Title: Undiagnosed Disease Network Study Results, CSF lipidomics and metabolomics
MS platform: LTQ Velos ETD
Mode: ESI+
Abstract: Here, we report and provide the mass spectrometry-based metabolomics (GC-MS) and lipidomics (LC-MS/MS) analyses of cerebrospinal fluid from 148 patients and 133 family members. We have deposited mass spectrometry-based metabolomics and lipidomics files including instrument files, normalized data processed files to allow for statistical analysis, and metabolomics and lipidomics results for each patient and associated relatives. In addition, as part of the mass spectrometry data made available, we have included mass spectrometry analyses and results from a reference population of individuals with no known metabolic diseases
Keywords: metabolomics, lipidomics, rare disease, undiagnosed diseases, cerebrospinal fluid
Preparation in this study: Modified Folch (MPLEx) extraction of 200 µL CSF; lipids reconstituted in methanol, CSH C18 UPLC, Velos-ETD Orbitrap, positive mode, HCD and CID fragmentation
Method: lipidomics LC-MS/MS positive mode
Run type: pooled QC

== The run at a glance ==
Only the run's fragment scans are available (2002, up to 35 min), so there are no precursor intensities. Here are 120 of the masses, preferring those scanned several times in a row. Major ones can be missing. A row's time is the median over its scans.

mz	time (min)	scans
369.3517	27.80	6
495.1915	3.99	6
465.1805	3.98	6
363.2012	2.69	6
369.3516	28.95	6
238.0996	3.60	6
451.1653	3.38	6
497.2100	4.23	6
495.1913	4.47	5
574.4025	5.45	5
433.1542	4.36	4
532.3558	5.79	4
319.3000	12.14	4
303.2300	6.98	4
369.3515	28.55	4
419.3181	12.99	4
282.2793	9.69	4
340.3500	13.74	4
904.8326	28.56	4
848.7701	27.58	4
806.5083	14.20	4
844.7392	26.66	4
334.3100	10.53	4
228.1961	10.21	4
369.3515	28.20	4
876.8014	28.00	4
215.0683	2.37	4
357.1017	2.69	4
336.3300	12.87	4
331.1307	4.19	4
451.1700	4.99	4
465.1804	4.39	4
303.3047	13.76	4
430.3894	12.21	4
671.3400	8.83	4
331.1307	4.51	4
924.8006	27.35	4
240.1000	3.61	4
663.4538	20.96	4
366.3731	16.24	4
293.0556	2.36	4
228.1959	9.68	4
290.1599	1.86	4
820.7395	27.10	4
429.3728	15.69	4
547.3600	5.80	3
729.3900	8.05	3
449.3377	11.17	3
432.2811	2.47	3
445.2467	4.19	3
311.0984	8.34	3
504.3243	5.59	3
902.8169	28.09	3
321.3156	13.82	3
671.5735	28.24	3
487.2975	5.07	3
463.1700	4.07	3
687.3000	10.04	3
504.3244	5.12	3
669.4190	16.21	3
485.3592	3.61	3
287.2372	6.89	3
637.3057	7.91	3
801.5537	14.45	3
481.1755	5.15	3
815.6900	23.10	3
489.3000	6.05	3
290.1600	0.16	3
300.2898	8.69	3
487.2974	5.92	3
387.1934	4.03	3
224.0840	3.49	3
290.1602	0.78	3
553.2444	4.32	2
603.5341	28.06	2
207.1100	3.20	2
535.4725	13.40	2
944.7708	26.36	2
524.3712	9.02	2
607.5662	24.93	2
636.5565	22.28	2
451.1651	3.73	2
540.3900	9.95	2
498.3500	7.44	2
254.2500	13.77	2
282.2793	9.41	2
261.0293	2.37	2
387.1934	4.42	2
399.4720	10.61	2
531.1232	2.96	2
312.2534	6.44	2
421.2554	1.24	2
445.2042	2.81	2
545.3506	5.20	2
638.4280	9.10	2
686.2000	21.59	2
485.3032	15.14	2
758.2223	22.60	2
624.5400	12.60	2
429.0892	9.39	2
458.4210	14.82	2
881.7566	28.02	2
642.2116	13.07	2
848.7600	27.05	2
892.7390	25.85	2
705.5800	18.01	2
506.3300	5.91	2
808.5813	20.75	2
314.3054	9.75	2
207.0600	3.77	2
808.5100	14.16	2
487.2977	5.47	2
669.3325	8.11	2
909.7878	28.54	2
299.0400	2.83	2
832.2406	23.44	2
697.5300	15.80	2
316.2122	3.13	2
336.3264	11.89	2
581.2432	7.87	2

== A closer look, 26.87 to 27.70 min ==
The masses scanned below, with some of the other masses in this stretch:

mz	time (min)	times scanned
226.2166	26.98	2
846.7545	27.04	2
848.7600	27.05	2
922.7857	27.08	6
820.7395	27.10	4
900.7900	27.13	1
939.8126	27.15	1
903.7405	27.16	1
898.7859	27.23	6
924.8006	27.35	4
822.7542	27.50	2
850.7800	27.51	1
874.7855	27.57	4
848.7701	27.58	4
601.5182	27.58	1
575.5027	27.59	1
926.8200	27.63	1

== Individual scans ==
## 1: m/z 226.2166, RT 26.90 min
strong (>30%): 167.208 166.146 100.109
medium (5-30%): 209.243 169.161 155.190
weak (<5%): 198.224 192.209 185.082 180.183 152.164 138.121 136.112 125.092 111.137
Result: Tentative composition C14H28NO+. A better scan would help confirm this.

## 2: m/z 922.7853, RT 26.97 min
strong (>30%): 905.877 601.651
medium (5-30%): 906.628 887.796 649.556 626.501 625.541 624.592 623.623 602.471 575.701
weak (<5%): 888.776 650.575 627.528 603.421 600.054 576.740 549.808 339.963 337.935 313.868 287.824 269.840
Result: Tentative composition C59H104NO6+. Confidence 0.84.
Peak formulas, by exact mass:
  624.592 = C39H78NO4+
  625.541 = C38H73O6+
  649.556 = C44H73O3+

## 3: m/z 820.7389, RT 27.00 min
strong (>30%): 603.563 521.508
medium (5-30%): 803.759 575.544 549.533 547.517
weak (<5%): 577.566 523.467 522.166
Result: Ion formula C51H98NO6+; adduct and structure open. A better scan would help confirm this. Much of the strong signal is not assigned to this ion.

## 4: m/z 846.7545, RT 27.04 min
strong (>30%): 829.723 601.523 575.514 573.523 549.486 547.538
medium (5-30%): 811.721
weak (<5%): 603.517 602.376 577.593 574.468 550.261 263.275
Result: Tentative composition C53H100NO6+. A better scan would help confirm this.

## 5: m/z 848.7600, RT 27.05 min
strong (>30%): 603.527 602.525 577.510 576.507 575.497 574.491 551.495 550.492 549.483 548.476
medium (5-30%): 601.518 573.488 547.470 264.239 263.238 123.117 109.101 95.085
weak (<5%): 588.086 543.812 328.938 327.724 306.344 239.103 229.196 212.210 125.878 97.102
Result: Ion formula C53H100NO6+; adduct and structure open. What was isolated is the M+2 isotope of that ion.

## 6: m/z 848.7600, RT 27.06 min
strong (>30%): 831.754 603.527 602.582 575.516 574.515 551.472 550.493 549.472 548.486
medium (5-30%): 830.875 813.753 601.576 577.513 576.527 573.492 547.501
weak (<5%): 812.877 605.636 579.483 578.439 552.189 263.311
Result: Ion formula C53H100NO6+; adduct and structure open. What was isolated is the M+2 isotope of that ion.

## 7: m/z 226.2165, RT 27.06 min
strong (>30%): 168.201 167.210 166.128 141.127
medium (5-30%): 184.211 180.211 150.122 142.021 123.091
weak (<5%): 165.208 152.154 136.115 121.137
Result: Tentative composition C14H28NO+. A better scan would help confirm this.

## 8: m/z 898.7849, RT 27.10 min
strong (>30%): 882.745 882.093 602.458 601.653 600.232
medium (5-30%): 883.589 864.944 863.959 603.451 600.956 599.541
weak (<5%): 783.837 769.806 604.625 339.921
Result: Tentative composition C57H104NO6+. Much of the strong signal is not assigned to this ion.

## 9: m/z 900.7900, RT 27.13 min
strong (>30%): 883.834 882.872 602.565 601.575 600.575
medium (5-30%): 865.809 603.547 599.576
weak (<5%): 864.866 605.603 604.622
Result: Tentative composition C57H104NO6+. What was isolated is the M+2 isotope of that ion.

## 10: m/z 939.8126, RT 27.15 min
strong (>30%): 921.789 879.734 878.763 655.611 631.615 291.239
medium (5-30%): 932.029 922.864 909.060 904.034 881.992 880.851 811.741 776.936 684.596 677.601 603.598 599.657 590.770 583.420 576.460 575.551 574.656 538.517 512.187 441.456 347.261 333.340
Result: Tentative composition C59H107N2O6+. This ion alone may not settle the call. Confidence 0.68.
Peak formulas, by exact mass:
  347.261 = C25H33N+•
  575.551 = C37H71N2O2+
  631.615 = C41H79N2O2+
  677.601 = C45H77N2O2+
  878.763 = C57H100NO5+ (loss of C2H7NO)
  879.734 = C56H97NO6+•

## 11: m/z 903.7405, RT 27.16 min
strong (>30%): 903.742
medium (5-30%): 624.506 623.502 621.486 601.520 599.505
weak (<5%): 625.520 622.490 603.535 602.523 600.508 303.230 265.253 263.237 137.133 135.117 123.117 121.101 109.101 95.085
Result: C57H100NaO6+; most likely C57H100O6 as [M+Na]+. No structure assigned. Confidence 0.99.
Peak formulas, by exact mass:
  95.085 = C7H11+
  109.101 = C8H13+
  121.101 = C9H13+
  263.237 = C18H31O+
  265.253 = C18H33O+
  303.230 = C18H32NaO2+
  599.505 = C39H67O4+
  601.520 = C39H69O4+
  621.486 = C39H66NaO4+
  623.502 = C39H68NaO4+
  903.742 = C57H100NaO6+ (precursor)

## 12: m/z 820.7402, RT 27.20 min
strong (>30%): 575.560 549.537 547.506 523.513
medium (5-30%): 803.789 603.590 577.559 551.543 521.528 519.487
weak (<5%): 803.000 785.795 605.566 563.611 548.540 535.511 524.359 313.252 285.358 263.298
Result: Ion formula C51H98NO6+; adduct and structure open. A better scan would help confirm this.

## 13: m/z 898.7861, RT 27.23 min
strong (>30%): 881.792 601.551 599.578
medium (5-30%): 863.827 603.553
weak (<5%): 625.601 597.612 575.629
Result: Comes out with scan 11, and together they fit one molecule, C57H100O6, as [M+Na]+ there and [M+NH4]+ here. That would make the ion C57H104NO6+.

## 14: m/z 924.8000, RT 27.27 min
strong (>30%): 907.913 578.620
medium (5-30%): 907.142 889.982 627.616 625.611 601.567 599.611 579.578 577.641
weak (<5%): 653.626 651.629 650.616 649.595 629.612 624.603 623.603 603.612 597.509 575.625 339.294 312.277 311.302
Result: Tentative composition C59H106NO6+.

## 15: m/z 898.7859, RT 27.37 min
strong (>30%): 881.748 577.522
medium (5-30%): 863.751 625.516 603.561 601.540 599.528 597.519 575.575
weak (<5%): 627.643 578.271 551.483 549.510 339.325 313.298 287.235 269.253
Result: This mass peaks at the same time as that of scan 11, and together they fit one molecule, C57H100O6, as [M+Na]+ there and [M+NH4]+ here. The ion is then C57H104NO6+.
Peak formulas, by exact mass:
  599.528 = C39H69NO3+•
  601.540 = C36H73O6+
  603.561 = C39H73NO3+•
  863.751 = C57H99O5+ (loss of H2O + NH3)

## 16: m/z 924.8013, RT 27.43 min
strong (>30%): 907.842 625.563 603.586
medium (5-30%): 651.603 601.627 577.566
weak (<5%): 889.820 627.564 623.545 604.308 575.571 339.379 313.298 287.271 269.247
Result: Tentative composition C59H106NO6+. Confidence 0.83.
Peak formulas, by exact mass:
  603.586 = C44H75+

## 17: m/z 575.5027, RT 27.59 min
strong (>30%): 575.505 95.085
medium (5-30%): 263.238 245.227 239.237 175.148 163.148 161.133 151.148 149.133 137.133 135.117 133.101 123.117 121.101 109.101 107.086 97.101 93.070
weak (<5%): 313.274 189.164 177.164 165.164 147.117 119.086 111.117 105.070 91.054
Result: Ion formula C37H67O4+; adduct and structure open. Confidence 0.99. Class: Glycerolipids.
Peak formulas, by exact mass:
  91.054 = C7H7+
  93.070 = C7H9+
  95.085 = C7H11+
  97.101 = C7H13+
  105.070 = C8H9+
  107.086 = C8H11+
  109.101 = C8H13+
  111.117 = C8H15+
  119.086 = C9H11+
  121.101 = C9H13+
  123.117 = C9H15+
  133.101 = C10H13+
  135.117 = C10H15+
  137.133 = C10H17+
  147.117 = C11H15+
  149.133 = C11H17+
  151.148 = C11H19+
  161.133 = C12H17+
  163.148 = C12H19+
  165.164 = C12H21+
  175.148 = C13H19+
  177.164 = C13H21+
  189.164 = C14H21+
  239.237 = C16H31O+
  245.227 = C18H29+
  263.238 = C18H31O+
  313.274 = C19H37O3+
  575.505 = C37H67O4+ (precursor)

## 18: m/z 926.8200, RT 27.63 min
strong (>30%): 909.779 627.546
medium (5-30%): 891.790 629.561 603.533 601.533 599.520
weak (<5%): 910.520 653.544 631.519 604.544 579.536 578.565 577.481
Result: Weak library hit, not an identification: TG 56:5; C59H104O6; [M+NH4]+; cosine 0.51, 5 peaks.

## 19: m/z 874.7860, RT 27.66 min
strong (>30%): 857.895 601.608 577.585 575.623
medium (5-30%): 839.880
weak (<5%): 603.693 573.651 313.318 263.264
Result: Tentative composition C55H104NO6+. A better scan would help confirm this.

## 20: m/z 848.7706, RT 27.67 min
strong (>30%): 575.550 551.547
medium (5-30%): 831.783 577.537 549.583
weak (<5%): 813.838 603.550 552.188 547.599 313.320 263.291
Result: Tentative composition C53H102NO6+. A better scan would help confirm this.

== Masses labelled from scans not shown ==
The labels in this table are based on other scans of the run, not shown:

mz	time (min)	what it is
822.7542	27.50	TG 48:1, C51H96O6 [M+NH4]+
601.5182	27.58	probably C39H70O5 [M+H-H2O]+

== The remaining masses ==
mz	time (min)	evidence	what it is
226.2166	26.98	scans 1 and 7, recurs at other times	tentatively C14H28NO+ (perhaps background, or a peak's tail)
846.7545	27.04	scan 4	tentatively C53H100NO6+
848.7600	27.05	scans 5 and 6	perhaps an isotope peak of C53H100NO6+
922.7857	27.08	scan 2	tentatively C59H104NO6+
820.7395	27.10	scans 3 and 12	probably C51H98NO6+ (the spectrum may be mixed)
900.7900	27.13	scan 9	perhaps an isotope peak of C57H104NO6+
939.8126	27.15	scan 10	tentatively C59H107N2O6+
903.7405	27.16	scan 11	probably C57H100O6 [M+Na]+
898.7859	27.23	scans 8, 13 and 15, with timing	probably [M+NH4]+ of the molecule that gives 903.7405 (C57H100O6)
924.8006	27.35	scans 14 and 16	tentatively C59H106NO6+
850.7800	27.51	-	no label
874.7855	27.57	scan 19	tentatively C55H104NO6+
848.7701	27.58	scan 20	tentatively C53H102NO6+
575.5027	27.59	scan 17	C37H67O4+
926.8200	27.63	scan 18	no label

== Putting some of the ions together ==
- At 27.16 min, 2 masses probably come from one molecule, C57H100O6: 903.7405 [M+Na]+ and 898.7859 [M+NH4]+.